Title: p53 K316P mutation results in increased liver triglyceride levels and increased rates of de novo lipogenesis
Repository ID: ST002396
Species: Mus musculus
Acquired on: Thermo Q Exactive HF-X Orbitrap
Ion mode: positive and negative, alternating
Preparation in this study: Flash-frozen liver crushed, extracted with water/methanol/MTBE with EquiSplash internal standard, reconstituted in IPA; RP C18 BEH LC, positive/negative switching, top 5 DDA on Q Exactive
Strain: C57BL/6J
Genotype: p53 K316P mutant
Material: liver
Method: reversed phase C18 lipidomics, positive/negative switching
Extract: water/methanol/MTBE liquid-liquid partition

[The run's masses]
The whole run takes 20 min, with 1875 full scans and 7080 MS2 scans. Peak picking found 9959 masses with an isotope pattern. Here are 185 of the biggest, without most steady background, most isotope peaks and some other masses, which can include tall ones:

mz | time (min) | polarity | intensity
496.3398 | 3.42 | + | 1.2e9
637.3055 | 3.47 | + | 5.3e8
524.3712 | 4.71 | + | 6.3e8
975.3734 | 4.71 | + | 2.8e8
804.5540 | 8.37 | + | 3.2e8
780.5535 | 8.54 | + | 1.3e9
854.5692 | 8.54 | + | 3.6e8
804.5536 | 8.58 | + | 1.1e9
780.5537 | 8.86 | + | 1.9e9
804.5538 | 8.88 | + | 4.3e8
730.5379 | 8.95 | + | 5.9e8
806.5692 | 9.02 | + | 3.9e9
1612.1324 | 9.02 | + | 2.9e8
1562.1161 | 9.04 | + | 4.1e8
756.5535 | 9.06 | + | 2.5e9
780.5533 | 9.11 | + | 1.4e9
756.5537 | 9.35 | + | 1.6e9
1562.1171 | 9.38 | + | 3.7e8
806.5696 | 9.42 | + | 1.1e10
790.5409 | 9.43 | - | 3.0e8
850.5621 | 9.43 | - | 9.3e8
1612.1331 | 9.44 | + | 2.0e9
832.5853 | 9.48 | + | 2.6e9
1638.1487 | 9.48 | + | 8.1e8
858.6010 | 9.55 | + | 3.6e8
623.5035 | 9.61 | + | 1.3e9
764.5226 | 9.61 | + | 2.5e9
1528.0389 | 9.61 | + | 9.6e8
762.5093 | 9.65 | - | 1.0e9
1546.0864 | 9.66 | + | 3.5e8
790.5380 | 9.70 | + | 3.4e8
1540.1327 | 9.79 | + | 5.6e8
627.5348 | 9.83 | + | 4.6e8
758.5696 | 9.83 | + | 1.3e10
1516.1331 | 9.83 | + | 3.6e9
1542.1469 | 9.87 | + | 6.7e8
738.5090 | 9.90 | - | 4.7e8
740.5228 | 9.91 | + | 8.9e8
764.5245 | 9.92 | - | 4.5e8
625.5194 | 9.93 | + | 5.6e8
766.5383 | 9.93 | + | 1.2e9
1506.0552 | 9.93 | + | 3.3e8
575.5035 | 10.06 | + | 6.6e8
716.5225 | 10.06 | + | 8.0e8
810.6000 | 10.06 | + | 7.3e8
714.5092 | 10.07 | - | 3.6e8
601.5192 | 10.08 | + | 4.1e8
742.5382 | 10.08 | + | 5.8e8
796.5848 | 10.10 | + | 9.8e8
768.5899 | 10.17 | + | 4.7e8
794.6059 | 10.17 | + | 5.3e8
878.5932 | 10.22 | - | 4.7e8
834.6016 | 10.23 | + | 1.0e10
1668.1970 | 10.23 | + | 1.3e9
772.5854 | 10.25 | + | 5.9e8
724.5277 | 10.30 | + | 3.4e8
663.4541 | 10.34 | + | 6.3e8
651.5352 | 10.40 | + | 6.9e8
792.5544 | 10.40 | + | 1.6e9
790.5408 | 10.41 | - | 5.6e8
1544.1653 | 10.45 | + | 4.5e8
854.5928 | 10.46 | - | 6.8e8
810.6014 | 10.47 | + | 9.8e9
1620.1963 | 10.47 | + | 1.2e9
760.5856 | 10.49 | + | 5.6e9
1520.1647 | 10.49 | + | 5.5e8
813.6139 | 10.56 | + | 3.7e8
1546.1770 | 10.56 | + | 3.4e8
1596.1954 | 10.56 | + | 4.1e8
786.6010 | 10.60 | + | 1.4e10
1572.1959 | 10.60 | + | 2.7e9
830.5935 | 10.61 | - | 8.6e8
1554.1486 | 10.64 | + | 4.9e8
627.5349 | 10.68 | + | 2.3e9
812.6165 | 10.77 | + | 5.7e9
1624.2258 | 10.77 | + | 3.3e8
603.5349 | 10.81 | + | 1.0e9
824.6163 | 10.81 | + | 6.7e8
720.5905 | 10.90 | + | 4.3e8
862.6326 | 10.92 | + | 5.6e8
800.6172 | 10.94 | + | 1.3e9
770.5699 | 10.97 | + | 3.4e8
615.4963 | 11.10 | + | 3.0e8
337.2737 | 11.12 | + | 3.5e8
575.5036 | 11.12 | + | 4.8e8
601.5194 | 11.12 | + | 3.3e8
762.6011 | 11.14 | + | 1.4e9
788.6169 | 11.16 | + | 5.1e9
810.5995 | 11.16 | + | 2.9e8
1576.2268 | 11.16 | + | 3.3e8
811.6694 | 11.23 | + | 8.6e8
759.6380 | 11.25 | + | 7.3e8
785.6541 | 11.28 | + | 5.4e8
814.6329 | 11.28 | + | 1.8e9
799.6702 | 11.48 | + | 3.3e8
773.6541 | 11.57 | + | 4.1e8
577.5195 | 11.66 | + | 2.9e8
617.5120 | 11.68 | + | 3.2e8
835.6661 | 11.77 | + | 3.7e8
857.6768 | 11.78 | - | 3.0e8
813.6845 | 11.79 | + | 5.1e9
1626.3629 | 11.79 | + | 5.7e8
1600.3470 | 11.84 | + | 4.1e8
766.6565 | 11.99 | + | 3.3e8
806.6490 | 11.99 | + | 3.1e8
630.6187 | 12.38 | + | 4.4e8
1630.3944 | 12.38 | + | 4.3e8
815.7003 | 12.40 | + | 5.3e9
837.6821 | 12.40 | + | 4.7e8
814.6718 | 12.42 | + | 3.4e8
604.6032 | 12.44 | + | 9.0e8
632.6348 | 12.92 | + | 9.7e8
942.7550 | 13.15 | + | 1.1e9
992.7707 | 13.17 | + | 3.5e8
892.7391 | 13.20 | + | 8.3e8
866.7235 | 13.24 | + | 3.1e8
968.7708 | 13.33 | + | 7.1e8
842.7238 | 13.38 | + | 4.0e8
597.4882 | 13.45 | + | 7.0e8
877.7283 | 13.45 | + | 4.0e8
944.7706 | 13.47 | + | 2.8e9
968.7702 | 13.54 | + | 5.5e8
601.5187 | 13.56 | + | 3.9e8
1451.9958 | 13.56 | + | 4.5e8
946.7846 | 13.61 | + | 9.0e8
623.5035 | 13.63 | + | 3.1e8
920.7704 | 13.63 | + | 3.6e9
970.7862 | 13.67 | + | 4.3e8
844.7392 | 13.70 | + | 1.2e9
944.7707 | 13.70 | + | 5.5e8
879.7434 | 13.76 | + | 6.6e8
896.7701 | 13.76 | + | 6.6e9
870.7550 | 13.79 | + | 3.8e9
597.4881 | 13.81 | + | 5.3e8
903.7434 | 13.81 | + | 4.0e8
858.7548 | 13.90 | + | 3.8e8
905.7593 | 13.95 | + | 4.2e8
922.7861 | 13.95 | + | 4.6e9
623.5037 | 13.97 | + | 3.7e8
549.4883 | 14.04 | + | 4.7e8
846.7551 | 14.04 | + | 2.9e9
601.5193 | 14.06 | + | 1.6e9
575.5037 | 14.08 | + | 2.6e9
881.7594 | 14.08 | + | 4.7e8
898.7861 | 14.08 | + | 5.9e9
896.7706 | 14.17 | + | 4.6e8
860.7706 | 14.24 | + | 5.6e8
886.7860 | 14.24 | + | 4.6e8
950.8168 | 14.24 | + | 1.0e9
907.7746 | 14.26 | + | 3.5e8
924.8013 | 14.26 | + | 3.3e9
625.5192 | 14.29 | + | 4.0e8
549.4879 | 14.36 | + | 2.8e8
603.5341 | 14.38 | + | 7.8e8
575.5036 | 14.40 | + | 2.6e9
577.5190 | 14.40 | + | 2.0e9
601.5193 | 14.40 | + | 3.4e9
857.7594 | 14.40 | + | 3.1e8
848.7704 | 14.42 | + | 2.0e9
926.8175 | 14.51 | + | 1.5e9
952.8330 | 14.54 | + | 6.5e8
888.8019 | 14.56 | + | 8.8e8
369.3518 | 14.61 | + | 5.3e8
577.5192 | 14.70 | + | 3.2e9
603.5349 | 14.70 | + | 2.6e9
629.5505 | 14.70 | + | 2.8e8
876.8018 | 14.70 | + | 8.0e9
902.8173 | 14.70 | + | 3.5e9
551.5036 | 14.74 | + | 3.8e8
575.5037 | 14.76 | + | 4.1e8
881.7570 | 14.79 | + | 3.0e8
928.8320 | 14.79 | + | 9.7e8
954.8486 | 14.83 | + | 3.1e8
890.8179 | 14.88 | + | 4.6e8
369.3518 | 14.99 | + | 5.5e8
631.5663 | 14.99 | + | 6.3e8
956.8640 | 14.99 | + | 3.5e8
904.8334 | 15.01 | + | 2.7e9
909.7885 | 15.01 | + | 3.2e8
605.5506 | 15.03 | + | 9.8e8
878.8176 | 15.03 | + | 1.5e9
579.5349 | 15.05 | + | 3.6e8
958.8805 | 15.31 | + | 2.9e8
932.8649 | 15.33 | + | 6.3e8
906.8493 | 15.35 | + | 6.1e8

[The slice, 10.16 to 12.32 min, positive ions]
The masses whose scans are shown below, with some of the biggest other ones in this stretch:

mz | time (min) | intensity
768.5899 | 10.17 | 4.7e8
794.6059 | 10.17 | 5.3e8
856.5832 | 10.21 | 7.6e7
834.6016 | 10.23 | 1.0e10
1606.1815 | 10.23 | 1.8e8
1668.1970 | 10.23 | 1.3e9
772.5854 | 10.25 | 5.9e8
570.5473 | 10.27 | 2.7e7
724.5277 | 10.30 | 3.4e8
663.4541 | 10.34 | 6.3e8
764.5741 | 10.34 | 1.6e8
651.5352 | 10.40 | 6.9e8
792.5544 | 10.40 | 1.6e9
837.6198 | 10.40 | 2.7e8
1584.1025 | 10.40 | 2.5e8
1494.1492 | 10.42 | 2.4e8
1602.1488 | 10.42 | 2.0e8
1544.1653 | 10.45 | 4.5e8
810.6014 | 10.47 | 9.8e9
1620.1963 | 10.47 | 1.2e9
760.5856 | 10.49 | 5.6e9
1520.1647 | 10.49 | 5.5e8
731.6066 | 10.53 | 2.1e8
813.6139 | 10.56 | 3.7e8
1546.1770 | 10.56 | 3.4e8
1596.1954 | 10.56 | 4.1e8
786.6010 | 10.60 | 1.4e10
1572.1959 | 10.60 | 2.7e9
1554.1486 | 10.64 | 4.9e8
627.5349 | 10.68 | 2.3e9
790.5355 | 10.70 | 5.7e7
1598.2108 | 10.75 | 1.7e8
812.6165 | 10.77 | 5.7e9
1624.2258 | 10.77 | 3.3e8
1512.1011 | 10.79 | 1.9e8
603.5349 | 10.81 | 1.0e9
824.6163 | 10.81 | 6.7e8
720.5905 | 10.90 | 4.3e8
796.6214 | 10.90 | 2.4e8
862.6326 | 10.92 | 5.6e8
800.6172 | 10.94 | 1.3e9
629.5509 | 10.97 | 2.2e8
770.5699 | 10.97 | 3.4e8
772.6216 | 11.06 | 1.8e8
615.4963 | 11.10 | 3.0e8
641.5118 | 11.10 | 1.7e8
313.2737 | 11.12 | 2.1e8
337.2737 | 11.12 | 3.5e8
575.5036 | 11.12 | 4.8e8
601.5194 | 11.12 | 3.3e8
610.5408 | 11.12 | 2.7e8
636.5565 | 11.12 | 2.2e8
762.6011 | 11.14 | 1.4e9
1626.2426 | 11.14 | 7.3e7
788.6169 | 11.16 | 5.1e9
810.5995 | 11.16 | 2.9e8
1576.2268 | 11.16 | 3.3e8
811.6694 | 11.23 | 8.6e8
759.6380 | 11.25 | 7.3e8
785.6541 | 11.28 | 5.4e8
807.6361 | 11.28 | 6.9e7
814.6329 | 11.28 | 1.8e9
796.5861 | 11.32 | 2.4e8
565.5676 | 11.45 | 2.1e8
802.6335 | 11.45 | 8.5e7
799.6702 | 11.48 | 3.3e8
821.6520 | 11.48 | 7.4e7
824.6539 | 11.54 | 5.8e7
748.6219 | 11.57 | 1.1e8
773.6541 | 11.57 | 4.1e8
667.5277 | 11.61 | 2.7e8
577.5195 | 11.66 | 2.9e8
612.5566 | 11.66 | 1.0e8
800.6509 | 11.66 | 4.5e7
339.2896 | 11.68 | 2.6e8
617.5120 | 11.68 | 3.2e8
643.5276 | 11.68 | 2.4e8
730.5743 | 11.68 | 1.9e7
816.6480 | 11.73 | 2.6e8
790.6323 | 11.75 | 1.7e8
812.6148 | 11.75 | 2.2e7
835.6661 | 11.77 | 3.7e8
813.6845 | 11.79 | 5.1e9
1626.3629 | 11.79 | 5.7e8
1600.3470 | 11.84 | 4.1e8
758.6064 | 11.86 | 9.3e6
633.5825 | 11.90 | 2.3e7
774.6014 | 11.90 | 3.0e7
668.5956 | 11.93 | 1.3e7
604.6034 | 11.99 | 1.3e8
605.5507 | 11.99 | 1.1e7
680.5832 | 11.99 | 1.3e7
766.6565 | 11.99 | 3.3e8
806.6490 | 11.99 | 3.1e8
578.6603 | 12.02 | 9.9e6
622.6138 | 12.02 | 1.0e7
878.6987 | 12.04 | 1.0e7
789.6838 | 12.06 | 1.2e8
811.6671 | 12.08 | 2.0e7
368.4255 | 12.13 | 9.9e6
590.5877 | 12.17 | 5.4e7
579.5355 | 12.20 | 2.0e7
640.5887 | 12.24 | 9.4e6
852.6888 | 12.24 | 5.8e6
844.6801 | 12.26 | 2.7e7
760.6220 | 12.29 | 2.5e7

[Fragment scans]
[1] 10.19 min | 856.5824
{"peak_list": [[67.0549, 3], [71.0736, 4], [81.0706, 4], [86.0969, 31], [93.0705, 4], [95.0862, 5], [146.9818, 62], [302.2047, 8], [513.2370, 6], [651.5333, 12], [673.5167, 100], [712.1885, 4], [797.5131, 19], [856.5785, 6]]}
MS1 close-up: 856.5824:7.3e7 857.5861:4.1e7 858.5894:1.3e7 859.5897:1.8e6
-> Ion C48H84NNaO8P+, likely [M+Na]+ of C48H84NO8P; structure open. Estimated probability 0.88.
Assigned peaks: 856.5785 C48H84NNaO8P+ precursor | 797.5131 C45H75NaO8P+ loss of C3H9N | 146.9818 C2H5NaO4P+ | 95.0862 C7H11+ | 86.0969 C5H12N+

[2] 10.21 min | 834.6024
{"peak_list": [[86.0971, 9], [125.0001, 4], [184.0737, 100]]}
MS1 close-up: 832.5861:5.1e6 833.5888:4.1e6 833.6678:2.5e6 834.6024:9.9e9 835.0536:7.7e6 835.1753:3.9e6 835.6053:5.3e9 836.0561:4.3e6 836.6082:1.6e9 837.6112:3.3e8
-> Elutes with scan 1, and the two masses fit one molecule, C48H84NO8P, as [M+Na]+ there and [M+H]+ here. Lipid PC 40:6 (C48H84NO8P, [M+H]+); chains and positions are not fixed. Estimated probability 0.98.
Assigned peaks: 184.0737 C5H15NO4P+ | 86.0971 C5H12N+

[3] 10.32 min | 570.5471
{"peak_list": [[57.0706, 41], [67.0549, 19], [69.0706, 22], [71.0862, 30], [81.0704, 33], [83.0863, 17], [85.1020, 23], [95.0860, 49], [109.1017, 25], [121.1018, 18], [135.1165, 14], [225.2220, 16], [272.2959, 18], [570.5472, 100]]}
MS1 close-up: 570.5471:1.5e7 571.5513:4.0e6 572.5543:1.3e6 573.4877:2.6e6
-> Formula candidates: C35H72NO4+ 0.89. Assuming C35H72NO4+: assigned product ions: 272.2959 C17H38NO+, 225.2220 C15H29O+, 135.1165 C10H15+, 121.1018 C9H13+, 109.1017 C8H13+, 95.0860 C7H11+, 85.1020 C6H13+, 83.0863 C6H11+, 81.0704 C6H9+, 71.0862 C5H11+, 69.0706 C5H9+, 67.0549 C5H7+, 57.0706 C4H9+. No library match.

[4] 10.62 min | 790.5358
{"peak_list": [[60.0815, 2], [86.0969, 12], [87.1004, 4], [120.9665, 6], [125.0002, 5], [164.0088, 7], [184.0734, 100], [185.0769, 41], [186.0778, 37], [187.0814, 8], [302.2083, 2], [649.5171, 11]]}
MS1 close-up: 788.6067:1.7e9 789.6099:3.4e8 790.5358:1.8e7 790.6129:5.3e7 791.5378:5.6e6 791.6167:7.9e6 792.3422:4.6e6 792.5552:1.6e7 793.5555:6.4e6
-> Ion formula probably C43H78NNaO8P+. Estimated probability 0.77. The spectrum may be mixed.
Assigned peaks: 649.5171 C41H70NaO4+ | 186.0778 C8H12NO4+ | 164.0088 C2H8NNaO4P+ | 86.0969 C5H12N+

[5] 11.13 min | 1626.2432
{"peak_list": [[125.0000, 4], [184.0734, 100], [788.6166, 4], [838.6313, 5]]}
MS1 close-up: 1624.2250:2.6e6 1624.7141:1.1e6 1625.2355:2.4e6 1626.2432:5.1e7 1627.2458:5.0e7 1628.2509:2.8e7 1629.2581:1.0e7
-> Tentatively the lipid PC 37:1 (C45H88NO8P, [2M+Na]+). This ion alone may not settle the call. Estimated probability 0.57.

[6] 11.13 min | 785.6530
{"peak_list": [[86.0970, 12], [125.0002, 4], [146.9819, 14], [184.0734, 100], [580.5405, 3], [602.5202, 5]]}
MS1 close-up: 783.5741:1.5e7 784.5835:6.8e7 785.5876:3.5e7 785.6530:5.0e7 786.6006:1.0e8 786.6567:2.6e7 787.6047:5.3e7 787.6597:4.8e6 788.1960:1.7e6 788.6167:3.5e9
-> Lipid SM 40:2;O2 (C45H89N2O6P, [M+H]+); chains and positions are not fixed. Estimated probability 0.94.
Assigned peaks: 184.0734 C5H15NO4P+ | 86.0970 C5H12N+

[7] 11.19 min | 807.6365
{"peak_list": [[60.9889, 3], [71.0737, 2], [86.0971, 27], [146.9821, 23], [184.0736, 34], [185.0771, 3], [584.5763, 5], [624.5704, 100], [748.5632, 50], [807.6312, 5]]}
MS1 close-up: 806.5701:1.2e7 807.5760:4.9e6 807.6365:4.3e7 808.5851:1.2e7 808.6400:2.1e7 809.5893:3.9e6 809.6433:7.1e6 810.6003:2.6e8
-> Comes out with scan 6, and the two masses fit one molecule, C45H89N2O6P, as [M+H]+ there and [M+Na]+ here. Tentatively the lipid SM 40:2;O2 (C45H89N2O6P, [M+Na]+). Estimated probability 0.51.
Assigned peaks: 807.6312 C45H89N2NaO6P+ precursor | 748.5632 C42H80NNaO6P+ loss of C3H9N | 624.5704 C40H75NNaO2+ | 146.9821 C2H5NaO4P+ | 86.0971 C5H12N+

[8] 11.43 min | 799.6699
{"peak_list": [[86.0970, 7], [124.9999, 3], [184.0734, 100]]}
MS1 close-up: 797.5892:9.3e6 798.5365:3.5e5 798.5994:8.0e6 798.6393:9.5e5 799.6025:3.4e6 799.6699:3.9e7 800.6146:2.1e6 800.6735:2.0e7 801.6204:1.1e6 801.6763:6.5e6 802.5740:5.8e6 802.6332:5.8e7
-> Lipid SM 41:2;O2 (C46H91N2O6P, [M+H]+); chains and positions are not fixed. Estimated probability 0.97.
Assigned peaks: 184.0734 C5H15NO4P+ | 86.0970 C5H12N+

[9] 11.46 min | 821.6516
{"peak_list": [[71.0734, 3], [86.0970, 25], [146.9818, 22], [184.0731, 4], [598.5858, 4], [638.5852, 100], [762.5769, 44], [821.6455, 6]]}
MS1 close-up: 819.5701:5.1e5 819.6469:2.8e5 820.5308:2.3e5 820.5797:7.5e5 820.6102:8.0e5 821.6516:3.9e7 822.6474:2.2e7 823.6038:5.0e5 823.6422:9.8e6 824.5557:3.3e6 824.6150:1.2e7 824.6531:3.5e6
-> Elutes with scan 8, and the two masses fit one molecule, C46H91N2O6P, as [M+H]+ there and [M+Na]+ here. The ion is then C46H91N2NaO6P+.
Assigned peaks: 821.6455 C46H91N2NaO6P+ precursor | 762.5769 C43H82NNaO6P+ loss of C3H9N | 638.5852 C41H77NNaO2+ | 146.9818 C2H5NaO4P+ | 86.0970 C5H12N+

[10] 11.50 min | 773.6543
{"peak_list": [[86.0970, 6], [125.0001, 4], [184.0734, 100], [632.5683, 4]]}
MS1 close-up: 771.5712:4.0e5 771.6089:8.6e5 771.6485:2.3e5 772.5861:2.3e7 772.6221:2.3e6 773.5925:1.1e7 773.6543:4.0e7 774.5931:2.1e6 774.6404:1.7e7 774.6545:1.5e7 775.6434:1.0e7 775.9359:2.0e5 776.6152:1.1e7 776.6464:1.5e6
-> sphingomyelin; SM 39:1;O2; C44H89N2O6P; [M+H]+.
Assigned peaks: 184.0734 C5H15NO4P+ | 86.0970 C5H12N+

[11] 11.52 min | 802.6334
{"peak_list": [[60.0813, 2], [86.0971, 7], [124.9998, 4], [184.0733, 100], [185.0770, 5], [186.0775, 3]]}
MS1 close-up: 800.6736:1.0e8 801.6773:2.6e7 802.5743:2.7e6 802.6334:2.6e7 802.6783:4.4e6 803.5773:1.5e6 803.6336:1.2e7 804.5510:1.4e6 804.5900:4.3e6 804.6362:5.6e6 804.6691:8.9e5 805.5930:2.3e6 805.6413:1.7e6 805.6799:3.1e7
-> [M+H]+ of PC 37:1, C45H88NO8P (rule-based lipid annotation). Sum composition; the individual chains are not resolved.
Assigned peaks: 184.0733 C5H15NO4P+ | 86.0971 C5H12N+

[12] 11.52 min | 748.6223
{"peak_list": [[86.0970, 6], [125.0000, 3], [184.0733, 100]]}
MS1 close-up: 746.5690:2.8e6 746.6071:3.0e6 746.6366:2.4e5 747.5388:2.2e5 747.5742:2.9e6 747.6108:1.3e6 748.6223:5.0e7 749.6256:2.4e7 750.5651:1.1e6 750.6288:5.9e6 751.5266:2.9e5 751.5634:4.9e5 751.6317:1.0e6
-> Lipid PC O-34:0 (C42H86NO7P, [M+H]+); chains and positions are not fixed. Estimated probability 0.98.
Assigned peaks: 184.0733 C5H15NO4P+ | 86.0970 C5H12N+

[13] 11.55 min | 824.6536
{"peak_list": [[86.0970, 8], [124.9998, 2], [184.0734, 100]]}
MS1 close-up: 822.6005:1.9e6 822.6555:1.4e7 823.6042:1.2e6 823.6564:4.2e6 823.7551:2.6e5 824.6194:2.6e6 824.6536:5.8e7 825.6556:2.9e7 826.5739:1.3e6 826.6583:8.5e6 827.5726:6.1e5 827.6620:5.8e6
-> [M+H]+ of PC O-40:4, C48H90NO7P (rule-based lipid annotation).
Assigned peaks: 184.0734 C5H15NO4P+ | 86.0970 C5H12N+

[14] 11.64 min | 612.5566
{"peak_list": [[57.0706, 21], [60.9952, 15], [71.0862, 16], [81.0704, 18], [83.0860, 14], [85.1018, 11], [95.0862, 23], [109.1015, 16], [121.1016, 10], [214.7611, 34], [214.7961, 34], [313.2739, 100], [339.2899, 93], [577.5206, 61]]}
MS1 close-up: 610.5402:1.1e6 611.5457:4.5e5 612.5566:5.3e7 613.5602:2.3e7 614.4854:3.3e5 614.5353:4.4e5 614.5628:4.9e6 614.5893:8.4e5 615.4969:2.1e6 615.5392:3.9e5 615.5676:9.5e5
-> Level 3: DG 16:0_18:1 | C37H70O5 | [M+NH4]+.
Assigned peaks: 577.5206 C37H69O4+ loss of H2O + NH3 | 339.2899 C21H39O3+ | 313.2739 C19H37O3+ | 121.1016 C9H13+ | 109.1015 C8H13+ | 95.0862 C7H11+ | 85.1018 C6H13+ | 83.0860 C6H11+ | 81.0704 C6H9+ | 71.0862 C5H11+ | 57.0706 C4H9+

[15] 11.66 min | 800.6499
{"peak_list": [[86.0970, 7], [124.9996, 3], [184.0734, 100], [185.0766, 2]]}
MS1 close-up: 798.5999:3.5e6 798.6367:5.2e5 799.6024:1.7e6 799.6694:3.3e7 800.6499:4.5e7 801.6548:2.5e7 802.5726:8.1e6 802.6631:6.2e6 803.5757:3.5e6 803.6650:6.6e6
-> Level 3: PC O-38:2 | C46H90NO7P | [M+H]+.
Assigned peaks: 184.0734 C5H15NO4P+ | 86.0970 C5H12N+

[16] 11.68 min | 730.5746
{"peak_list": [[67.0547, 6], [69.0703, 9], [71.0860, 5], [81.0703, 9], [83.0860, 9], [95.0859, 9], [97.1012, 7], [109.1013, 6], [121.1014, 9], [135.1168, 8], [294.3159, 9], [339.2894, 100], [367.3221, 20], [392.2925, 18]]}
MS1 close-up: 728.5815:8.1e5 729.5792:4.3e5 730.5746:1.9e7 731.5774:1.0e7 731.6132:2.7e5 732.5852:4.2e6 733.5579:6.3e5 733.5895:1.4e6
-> Ion formula C41H81NO7P+; adduct and structure open. Estimated probability 1.00. Likely class: Glycerophospholipids.
Assigned peaks: 392.2925 C20H43NO4P+ | 367.3221 C23H43O3+ | 339.2894 C21H39O3+ | 294.3159 C20H40N+ | 135.1168 C10H15+ | 121.1014 C9H13+ | 109.1013 C8H13+ | 97.1012 C7H13+ | 95.0859 C7H11+ | 83.0860 C6H11+ | 81.0703 C6H9+ | 71.0860 C5H11+ | 69.0703 C5H9+ | 67.0547 C5H7+

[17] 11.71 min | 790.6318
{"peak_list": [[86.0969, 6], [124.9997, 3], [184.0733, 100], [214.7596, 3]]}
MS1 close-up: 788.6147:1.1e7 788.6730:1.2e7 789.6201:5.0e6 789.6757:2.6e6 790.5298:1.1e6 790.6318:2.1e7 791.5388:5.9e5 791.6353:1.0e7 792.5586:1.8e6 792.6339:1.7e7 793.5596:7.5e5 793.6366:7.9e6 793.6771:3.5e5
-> PC 36:0, C44H88NO8P, [M+H]+; phosphatidylcholine by its class-specific fragments.
Assigned peaks: 184.0733 C5H15NO4P+ | 86.0969 C5H12N+

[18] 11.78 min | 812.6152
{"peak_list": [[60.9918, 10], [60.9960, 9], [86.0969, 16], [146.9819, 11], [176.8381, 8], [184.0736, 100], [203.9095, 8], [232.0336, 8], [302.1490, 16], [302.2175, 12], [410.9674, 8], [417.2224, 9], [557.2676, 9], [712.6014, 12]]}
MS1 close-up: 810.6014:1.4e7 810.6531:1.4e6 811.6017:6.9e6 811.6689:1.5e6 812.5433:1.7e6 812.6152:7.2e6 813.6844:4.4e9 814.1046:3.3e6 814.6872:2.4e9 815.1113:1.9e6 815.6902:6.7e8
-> Appears at about the same time as scan 17, and the two masses fit one molecule, C44H88NO8P, as [M+H]+ there and [M+Na]+ here. The ion is then C44H88NNaO8P+.
Assigned peaks: 302.1490 C12H26NNaO4P+ | 146.9819 C2H5NaO4P+ | 86.0969 C5H12N+ | 60.9918 CHO3+

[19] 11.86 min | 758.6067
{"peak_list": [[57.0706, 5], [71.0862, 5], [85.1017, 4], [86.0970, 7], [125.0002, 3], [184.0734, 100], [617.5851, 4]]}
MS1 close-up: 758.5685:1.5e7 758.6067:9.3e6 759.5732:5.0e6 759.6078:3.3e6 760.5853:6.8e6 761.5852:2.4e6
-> Ion formula probably C43H85NO7P+. This spectrum alone may not be enough to confirm it. Estimated probability 0.82. The spectrum may be mixed.
Assigned peaks: 184.0734 C5H15NO4P+ | 86.0970 C5H12N+ | 85.1017 C6H13+ | 71.0862 C5H11+ | 57.0706 C4H9+

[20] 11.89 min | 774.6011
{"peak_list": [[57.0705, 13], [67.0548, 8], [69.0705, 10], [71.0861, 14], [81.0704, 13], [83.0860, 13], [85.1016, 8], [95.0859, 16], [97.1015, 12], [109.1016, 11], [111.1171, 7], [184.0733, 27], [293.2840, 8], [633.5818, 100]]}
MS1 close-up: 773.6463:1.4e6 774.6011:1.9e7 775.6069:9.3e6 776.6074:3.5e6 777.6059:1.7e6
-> Ion formula C43H85NO8P+; adduct and structure open. Estimated probability 1.00.
Assigned peaks: 633.5818 C41H77O4+ | 293.2840 C20H37O+ | 184.0733 C5H15NO4P+ | 111.1171 C8H15+ | 109.1016 C8H13+ | 97.1015 C7H13+ | 95.0859 C7H11+ | 85.1016 C6H13+ | 83.0860 C6H11+ | 81.0704 C6H9+ | 71.0861 C5H11+ | 69.0705 C5H9+ | 67.0548 C5H7+ | 57.0705 C4H9+

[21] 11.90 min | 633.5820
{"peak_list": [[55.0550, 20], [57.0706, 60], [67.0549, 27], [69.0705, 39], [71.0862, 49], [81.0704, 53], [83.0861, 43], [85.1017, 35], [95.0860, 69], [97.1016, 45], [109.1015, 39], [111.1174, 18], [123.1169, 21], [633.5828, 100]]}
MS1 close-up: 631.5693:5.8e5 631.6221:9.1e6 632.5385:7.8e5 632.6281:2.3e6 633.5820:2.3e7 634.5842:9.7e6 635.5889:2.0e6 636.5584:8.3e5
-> Appears at about the same time as scan 20, whose fragments include this mass, so it may be a piece formed before the scan. From this scan alone: Ion formula C41H77O4+; adduct and structure open. Estimated probability 0.93.
Assigned peaks: 633.5828 C41H77O4+ precursor | 123.1169 C9H15+ | 111.1174 C8H15+ | 109.1015 C8H13+ | 97.1016 C7H13+ | 95.0860 C7H11+ | 85.1017 C6H13+ | 83.0861 C6H11+ | 81.0704 C6H9+ | 71.0862 C5H11+ | 69.0705 C5H9+ | 67.0549 C5H7+ | 57.0706 C4H9+ | 55.0550 C4H7+

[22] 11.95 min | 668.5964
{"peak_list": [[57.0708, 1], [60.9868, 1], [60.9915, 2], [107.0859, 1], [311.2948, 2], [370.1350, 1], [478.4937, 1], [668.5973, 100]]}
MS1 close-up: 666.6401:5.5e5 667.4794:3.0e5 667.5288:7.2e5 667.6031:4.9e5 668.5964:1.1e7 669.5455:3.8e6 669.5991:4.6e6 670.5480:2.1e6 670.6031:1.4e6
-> Lipid Cer 42:3;O2 (C42H79NO3, [M+Na]+); chains and positions are not fixed. This ion alone may not settle the call. Estimated probability 0.91.
Assigned peaks: 668.5973 C42H79NNaO3+ precursor | 311.2948 C20H39O2+ | 107.0859 C8H11+ | 60.9915 CHO3+ | 57.0708 C4H9+

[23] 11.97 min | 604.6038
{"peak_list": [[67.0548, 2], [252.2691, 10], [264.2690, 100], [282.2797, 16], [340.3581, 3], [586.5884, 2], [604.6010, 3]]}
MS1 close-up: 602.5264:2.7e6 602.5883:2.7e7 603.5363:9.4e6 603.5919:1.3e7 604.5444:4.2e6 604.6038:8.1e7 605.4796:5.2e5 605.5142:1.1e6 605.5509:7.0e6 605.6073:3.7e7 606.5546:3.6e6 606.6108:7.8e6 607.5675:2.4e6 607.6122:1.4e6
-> Ion formula C40H78NO2+; adduct and structure open. Estimated probability 1.00.
Assigned peaks: 604.6010 C40H78NO2+ precursor | 282.2797 C18H36NO+ | 264.2690 C18H34N+ | 252.2691 C17H34N+

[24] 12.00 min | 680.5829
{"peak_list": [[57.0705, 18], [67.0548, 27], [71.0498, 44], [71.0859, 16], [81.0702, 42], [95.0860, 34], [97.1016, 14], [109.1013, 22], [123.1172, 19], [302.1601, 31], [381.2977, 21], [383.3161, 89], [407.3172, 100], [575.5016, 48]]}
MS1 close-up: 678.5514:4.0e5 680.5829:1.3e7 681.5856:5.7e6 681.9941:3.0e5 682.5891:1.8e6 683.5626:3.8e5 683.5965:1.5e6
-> Ion formula C41H78NO6+; adduct and structure open. Estimated probability 0.99.
Assigned peaks: 407.3172 C25H43O4+ | 383.3161 C23H43O4+ | 302.1601 C14H24NO6+ | 123.1172 C9H15+ | 109.1013 C8H13+ | 97.1016 C7H13+ | 95.0860 C7H11+ | 81.0702 C6H9+ | 71.0859 C5H11+ | 71.0498 C4H7O+ | 67.0548 C5H7+ | 57.0705 C4H9+

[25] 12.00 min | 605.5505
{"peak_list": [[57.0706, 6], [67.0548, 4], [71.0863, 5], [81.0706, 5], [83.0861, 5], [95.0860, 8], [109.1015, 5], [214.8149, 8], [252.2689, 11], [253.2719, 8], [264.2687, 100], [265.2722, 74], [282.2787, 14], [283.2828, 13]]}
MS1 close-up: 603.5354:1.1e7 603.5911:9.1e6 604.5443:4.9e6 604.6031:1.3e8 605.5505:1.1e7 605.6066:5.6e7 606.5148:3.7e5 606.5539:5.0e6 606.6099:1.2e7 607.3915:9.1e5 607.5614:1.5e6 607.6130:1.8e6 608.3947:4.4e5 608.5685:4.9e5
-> Ion formula C39H73O4+; adduct and structure open. A better scan would help confirm this. Some main peaks are unassigned, so the spectrum may be mixed. The spectrum may be mixed.

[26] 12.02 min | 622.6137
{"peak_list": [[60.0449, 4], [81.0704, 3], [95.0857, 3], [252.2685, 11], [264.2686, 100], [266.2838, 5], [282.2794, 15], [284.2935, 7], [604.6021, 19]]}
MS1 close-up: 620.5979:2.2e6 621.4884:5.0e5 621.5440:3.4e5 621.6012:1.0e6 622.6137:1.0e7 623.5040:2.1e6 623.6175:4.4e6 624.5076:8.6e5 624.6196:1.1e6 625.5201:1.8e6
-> [M+H]+ of Cer 18:1;O2/22:0, C40H79NO3 (rule-based lipid annotation). Double-bond positions are not determined.
Assigned peaks: 604.6021 C40H78NO2+ loss of H2O | 282.2794 C18H36NO+ | 264.2686 C18H34N+ | 252.2685 C17H34N+ | 60.0449 C2H6NO+

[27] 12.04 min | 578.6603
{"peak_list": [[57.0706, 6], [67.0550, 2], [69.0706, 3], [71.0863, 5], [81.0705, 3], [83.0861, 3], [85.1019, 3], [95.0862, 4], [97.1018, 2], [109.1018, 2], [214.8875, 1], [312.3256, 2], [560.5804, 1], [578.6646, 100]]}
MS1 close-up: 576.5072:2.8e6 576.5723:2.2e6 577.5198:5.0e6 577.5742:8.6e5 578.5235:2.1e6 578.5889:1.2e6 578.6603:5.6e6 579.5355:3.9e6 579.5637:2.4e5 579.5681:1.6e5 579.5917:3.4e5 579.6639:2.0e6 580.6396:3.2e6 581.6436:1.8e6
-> Ion formula probably C40H84N+. This spectrum alone may not be enough to confirm it. Estimated probability 0.54.
Assigned peaks: 578.6646 C40H84N+ precursor | 97.1018 C7H13+ | 85.1019 C6H13+ | 83.0861 C6H11+ | 71.0863 C5H11+ | 69.0706 C5H9+ | 57.0706 C4H9+

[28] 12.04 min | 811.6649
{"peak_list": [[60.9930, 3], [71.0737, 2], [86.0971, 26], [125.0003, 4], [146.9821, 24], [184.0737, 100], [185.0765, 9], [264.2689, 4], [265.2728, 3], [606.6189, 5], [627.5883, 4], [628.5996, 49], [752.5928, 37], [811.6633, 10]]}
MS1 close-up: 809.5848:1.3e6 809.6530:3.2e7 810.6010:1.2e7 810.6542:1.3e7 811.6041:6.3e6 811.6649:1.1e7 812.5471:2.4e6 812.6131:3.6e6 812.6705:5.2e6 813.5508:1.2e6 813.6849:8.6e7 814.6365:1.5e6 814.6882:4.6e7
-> Ion formula C45H93N2NaO6P+; adduct and structure open. This ion alone may not settle the call. Estimated probability 0.92.
Assigned peaks: 811.6633 C45H93N2NaO6P+ precursor | 752.5928 C42H84NNaO6P+ loss of C3H9N | 606.6189 C40H80NO2+ | 264.2689 C18H34N+ | 146.9821 C2H5NaO4P+ | 86.0971 C5H12N+

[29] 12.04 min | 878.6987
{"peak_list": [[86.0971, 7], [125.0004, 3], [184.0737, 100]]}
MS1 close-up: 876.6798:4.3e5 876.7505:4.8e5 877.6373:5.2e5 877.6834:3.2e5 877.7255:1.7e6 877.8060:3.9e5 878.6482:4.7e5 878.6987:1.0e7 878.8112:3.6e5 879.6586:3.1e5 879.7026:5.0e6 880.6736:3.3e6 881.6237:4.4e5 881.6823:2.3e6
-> Lipid PC O-44:5 (C52H96NO7P, [M+H]+); chains and positions are not fixed. Estimated probability 0.98.
Assigned peaks: 184.0737 C5H15NO4P+ | 86.0971 C5H12N+

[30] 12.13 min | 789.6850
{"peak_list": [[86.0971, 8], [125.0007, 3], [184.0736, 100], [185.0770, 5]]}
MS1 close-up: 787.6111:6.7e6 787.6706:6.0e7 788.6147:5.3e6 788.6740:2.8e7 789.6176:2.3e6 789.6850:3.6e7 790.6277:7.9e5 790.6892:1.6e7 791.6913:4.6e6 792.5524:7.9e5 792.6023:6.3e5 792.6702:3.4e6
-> Fragments are those of a sphingomyelin. Mass fits SM 40:0;O2, C45H93N2O6P, as [M+H]+.
Assigned peaks: 184.0736 C5H15NO4P+ | 86.0971 C5H12N+

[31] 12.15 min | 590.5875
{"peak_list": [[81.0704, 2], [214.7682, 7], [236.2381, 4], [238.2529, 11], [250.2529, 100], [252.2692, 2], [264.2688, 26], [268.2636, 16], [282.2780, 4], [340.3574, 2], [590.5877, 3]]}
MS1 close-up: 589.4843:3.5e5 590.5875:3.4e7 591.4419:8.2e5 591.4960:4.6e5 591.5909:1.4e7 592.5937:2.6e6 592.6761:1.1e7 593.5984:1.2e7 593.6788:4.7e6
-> Ion formula C39H76NO2+; adduct and structure open. Estimated probability 1.00.
Assigned peaks: 590.5877 C39H76NO2+ precursor | 268.2636 C17H34NO+ | 264.2688 C18H34N+ | 250.2529 C17H32N+ | 238.2529 C16H32N+

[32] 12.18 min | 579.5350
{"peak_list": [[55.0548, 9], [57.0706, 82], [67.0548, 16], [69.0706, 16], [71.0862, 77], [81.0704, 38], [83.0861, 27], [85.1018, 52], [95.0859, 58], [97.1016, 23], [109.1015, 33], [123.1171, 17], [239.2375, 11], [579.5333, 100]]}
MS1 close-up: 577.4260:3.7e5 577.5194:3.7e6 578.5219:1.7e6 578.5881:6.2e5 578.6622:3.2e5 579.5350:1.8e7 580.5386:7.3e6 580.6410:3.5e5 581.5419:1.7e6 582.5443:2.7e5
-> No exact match. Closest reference: DG 34:1 ([M+H-H2O]+ 577.5190), shifted by +2.0157 (+H2). (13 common, 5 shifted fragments) Ion formula C37H71O4+. Likely change: two more hydrogens (a reduced form). The formula is firmer than the structure.
Assigned peaks: 579.5333 C37H71O4+ precursor | 239.2375 C16H31O+ | 123.1171 C9H15+ | 109.1015 C8H13+ | 97.1016 C7H13+ | 95.0859 C7H11+ | 85.1018 C6H13+ | 83.0861 C6H11+ | 81.0704 C6H9+ | 71.0862 C5H11+ | 69.0706 C5H9+ | 67.0548 C5H7+ | 57.0706 C4H9+ | 55.0548 C4H7+

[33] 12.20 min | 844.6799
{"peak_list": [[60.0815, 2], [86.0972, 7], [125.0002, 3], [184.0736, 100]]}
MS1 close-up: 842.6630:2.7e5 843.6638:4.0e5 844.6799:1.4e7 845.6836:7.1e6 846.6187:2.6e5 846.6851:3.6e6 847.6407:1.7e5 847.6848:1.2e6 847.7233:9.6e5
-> [M+H]+ of PC 40:1, C48H94NO8P (rule-based lipid annotation).
Assigned peaks: 184.0736 C5H15NO4P+ | 86.0972 C5H12N+

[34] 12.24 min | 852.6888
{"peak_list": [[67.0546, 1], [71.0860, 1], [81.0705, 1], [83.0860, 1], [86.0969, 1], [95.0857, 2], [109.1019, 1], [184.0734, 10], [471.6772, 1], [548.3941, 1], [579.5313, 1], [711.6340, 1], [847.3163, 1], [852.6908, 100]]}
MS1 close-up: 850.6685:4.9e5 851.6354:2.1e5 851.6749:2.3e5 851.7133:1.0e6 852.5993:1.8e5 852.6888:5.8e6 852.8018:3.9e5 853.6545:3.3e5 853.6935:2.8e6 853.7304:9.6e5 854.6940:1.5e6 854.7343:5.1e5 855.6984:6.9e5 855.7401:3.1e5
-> [M+H]+ of PC O-42:4, C50H94NO7P (rule-based lipid annotation).
Assigned peaks: 852.6908 C50H95NO7P+ precursor | 711.6340 C47H83O4+ | 184.0734 C5H15NO4P+ | 109.1019 C8H13+ | 95.0857 C7H11+ | 86.0969 C5H12N+ | 83.0860 C6H11+ | 81.0705 C6H9+ | 71.0860 C5H11+ | 67.0546 C5H7+

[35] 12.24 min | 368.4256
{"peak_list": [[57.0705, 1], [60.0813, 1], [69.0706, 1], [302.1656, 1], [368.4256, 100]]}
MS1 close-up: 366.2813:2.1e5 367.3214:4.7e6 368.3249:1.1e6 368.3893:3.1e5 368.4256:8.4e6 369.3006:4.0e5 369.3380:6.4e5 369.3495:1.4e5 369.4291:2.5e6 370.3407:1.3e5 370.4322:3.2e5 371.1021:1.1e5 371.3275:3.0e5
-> Ion formula C25H54N+; adduct and structure open. Estimated probability 0.92. Likely class: Organonitrogen compounds.
Assigned peaks: 368.4256 C25H54N+ precursor | 69.0706 C5H9+ | 60.0813 C3H10N+ | 57.0705 C4H9+

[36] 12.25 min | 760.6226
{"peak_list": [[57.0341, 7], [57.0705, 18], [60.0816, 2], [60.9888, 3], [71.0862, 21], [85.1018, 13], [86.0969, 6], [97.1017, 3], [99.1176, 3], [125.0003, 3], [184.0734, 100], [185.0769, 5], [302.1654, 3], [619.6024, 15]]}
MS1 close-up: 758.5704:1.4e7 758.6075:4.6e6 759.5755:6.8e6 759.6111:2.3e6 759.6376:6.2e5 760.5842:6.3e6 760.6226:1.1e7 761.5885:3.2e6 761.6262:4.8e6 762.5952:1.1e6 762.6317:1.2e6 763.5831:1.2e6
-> Ion formula C43H87NO7P+; adduct and structure open. Estimated probability 0.98. Likely class: Glycerophospholipids.
Assigned peaks: 619.6024 C41H79O3+ | 184.0734 C5H15NO4P+ | 86.0969 C5H12N+ | 85.1018 C6H13+ | 71.0862 C5H11+ | 57.0705 C4H9+ | 57.0341 C3H5O+

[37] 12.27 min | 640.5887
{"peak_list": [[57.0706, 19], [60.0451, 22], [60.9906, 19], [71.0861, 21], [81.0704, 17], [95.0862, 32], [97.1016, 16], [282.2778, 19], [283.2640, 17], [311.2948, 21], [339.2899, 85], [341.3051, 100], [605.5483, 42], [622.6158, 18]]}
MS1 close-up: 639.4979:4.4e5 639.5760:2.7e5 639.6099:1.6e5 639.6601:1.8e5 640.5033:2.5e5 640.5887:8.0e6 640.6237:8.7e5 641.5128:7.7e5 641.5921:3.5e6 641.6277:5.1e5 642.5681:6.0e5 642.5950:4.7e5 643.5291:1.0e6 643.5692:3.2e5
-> Ion formula C39H78NO5+; adduct and structure open. Estimated probability 1.00. Likely class: Glycerolipids.
Assigned peaks: 341.3051 C21H41O3+ | 339.2899 C21H39O3+ | 311.2948 C20H39O2+ | 283.2640 C18H35O2+ | 97.1016 C7H13+ | 95.0862 C7H11+ | 81.0704 C6H9+ | 71.0861 C5H11+ | 57.0706 C4H9+

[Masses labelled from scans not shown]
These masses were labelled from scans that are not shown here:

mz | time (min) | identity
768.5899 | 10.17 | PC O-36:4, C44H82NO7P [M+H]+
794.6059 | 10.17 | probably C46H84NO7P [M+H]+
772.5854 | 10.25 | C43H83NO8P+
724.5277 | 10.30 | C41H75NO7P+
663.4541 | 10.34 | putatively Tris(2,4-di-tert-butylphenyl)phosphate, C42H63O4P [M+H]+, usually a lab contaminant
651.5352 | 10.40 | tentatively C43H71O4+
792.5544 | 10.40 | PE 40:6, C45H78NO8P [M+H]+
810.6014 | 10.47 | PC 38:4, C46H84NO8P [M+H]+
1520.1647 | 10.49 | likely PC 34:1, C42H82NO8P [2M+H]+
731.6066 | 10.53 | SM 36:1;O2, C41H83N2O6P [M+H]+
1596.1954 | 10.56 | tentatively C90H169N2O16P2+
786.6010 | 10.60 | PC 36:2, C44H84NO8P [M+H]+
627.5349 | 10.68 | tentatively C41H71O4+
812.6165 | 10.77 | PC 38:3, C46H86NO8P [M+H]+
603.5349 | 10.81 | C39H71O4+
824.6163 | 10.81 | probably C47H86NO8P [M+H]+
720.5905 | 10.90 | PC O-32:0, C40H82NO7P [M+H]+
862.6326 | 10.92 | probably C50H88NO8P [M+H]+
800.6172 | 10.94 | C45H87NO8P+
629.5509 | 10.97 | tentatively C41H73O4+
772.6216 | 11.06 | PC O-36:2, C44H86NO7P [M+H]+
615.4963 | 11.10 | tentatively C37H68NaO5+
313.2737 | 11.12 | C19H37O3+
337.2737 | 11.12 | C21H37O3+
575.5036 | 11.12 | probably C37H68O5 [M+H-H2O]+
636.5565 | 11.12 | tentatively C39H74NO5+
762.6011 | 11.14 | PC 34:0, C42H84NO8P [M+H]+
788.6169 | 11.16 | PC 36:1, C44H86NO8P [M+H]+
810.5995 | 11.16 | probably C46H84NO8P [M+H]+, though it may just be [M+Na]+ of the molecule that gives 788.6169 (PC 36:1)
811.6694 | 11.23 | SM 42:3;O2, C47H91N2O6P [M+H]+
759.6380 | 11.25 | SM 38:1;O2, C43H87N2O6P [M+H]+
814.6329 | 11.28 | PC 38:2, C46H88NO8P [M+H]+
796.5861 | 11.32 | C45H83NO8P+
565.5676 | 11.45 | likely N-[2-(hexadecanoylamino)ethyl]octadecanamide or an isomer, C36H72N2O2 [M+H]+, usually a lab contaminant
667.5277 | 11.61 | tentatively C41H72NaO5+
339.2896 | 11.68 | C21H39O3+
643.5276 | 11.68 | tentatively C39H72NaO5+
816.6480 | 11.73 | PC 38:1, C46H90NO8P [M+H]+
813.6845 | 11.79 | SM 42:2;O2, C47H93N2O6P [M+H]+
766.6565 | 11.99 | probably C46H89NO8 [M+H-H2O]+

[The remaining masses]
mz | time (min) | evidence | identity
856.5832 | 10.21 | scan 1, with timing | probably [M+Na]+ of the molecule that gives 834.6016 (PC 40:6)
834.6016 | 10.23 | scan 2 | PC 40:6, C48H84NO8P [M+H]+
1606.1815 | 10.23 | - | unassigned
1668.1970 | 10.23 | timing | probably [2M+H]+ of the molecule that gives 834.6016 (PC 40:6)
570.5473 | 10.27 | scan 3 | unassigned
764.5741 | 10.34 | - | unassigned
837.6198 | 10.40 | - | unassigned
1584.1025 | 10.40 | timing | probably [2M+H]+ of the molecule that gives 792.5544 (PE 40:6)
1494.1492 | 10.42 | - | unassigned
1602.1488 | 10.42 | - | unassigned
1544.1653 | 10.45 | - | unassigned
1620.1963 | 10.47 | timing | probably [2M+H]+ of the molecule that gives 810.6014 (PC 38:4)
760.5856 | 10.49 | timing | probably [M+H]+ of the molecule that gives 1520.1647 (likely PC 34:1)
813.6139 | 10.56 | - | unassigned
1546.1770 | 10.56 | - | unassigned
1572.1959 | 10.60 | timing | probably [2M+H]+ of the molecule that gives 786.6010 (PC 36:2)
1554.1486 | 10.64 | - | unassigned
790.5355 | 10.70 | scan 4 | tentatively C43H78NNaO8P+ (the spectrum may be mixed)
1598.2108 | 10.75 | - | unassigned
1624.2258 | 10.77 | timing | probably [2M+H]+ of the molecule that gives 812.6165 (PC 38:3)
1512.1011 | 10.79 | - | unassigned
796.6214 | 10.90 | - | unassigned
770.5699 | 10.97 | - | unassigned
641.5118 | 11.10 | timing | probably [M+Na]+ of the molecule that gives 636.5565 (tentatively C39H70O5)
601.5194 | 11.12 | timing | probably [M+H-H2O]+ of the molecule that gives 636.5565 (tentatively C39H70O5)
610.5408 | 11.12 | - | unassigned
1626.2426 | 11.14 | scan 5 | tentatively PC 37:1, C45H88NO8P [2M+Na]+
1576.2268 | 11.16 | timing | probably [2M+H]+ of the molecule that gives 788.6169 (PC 36:1)
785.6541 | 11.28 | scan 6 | SM 40:2;O2, C45H89N2O6P [M+H]+
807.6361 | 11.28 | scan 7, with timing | probably [M+Na]+ of the molecule that gives 785.6541 (SM 40:2;O2)
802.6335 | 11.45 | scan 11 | PC 37:1, C45H88NO8P [M+H]+
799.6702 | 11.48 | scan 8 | SM 41:2;O2, C46H91N2O6P [M+H]+
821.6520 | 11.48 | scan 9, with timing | probably [M+Na]+ of the molecule that gives 799.6702 (SM 41:2;O2)
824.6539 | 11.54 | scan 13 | PC O-40:4, C48H90NO7P [M+H]+
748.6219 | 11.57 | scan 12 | PC O-34:0, C42H86NO7P [M+H]+
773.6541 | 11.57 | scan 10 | SM 39:1;O2, C44H89N2O6P [M+H]+
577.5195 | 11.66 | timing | probably [M+H-H2O]+ of the molecule that gives 612.5566 (DG 16:0_18:1)
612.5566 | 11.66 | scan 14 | DG 16:0_18:1, C37H70O5 [M+NH4]+
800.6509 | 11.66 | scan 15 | PC O-38:2, C46H90NO7P [M+H]+
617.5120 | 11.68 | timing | probably [M+Na]+ of the molecule that gives 612.5566 (DG 16:0_18:1)
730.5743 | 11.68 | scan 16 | C41H81NO7P+
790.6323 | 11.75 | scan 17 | PC 36:0, C44H88NO8P [M+H]+
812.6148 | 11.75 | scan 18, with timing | probably [M+Na]+ of the molecule that gives 790.6323 (PC 36:0)
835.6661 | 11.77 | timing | probably [M+Na]+ of the molecule that gives 813.6845 (SM 42:2;O2)
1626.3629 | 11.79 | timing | probably [2M+H]+ of the molecule that gives 813.6845 (SM 42:2;O2)
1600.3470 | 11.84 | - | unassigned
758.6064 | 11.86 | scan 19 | tentatively C43H85NO7P+ (the spectrum may be mixed)
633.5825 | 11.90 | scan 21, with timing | C41H77O4+, probably an in-source fragment of the molecule that gives 774.6014 (C43H85NO8P+)
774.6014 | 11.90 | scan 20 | C43H85NO8P+
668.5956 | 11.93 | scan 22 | likely Cer 42:3;O2, C42H79NO3 [M+Na]+
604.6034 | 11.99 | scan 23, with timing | probably [M+H-H2O]+ of the molecule that gives 622.6138 (Cer 18:1;O2/22:0)
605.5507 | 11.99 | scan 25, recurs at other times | probably C39H73O4+ (the spectrum may be mixed) (perhaps background, or a peak's tail)
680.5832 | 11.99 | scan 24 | C41H78NO6+
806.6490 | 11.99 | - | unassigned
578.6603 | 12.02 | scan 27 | tentatively C40H84N+
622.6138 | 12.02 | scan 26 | Cer 18:1;O2/22:0, C40H79NO3 [M+H]+
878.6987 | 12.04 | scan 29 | PC O-44:5, C52H96NO7P [M+H]+
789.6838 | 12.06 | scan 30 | SM 40:0;O2, C45H93N2O6P [M+H]+
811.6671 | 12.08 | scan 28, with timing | probably [M+Na]+ of the molecule that gives 789.6838 (SM 40:0;O2)
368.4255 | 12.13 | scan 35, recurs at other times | C25H54N+ (perhaps background, or a peak's tail)
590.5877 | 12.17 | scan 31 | C39H76NO2+
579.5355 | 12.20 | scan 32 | C37H71O4+
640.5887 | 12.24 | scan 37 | C39H78NO5+
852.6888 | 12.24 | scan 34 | PC O-42:4, C50H94NO7P [M+H]+
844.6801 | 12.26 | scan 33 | PC 40:1, C48H94NO8P [M+H]+
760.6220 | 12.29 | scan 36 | C43H87NO7P+

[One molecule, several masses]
- At 10.23 min, 3 masses probably come from one molecule, PC 40:6 (C48H84NO8P): 834.6016 [M+H]+, 856.5832 [M+Na]+ and 1668.1970 [2M+H]+.
- At 10.40 min, 2 masses probably come from one molecule, PE 40:6 (C45H78NO8P): 792.5544 [M+H]+ and 1584.1025 [2M+H]+.
- At 10.47 min, 2 masses probably come from one molecule, PC 38:4 (C46H84NO8P): 810.6014 [M+H]+ and 1620.1963 [2M+H]+.
- At 10.49 min, 2 masses probably come from one molecule, likely PC 34:1 (C42H82NO8P): 1520.1647 [2M+H]+ and 760.5856 [M+H]+.
- At 10.60 min, 2 masses probably come from one molecule, PC 36:2 (C44H84NO8P): 786.6010 [M+H]+ and 1572.1959 [2M+H]+.
- At 10.77 min, 2 masses probably come from one molecule, PC 38:3 (C46H86NO8P): 812.6165 [M+H]+ and 1624.2258 [2M+H]+.
- At 11.12 min, 3 masses probably come from one molecule, C39H70O5: 636.5565 [M+NH4]+, 641.5118 [M+Na]+ and 601.5194 [M+H-H2O]+.
- At 11.16 min, 2 masses probably come from one molecule, PC 36:1 (C44H86NO8P): 788.6169 [M+H]+ and 1576.2268 [2M+H]+.
- At 11.28 min, 2 masses probably come from one molecule, SM 40:2;O2 (C45H89N2O6P): 785.6541 [M+H]+ and 807.6361 [M+Na]+.
- At 11.48 min, 2 masses probably come from one molecule, SM 41:2;O2 (C46H91N2O6P): 799.6702 [M+H]+ and 821.6520 [M+Na]+.
- At 11.66 min, 3 masses probably come from one molecule, DG 16:0_18:1 (C37H70O5): 612.5566 [M+NH4]+, 617.5120 [M+Na]+ and 577.5195 [M+H-H2O]+.
- At 11.75 min, 2 masses probably come from one molecule, PC 36:0 (C44H88NO8P): 790.6323 [M+H]+ and 812.6148 [M+Na]+.
- At 11.79 min, 3 masses probably come from one molecule, SM 42:2;O2 (C47H93N2O6P): 813.6845 [M+H]+, 835.6661 [M+Na]+ and 1626.3629 [2M+H]+.
- At 12.02 min, 2 masses probably come from one molecule, Cer 18:1;O2/22:0 (C40H79NO3): 622.6138 [M+H]+ and 604.6034 [M+H-H2O]+.
- At 12.06 min, 2 masses probably come from one molecule, SM 40:0;O2 (C45H93N2O6P): 789.6838 [M+H]+ and 811.6671 [M+Na]+.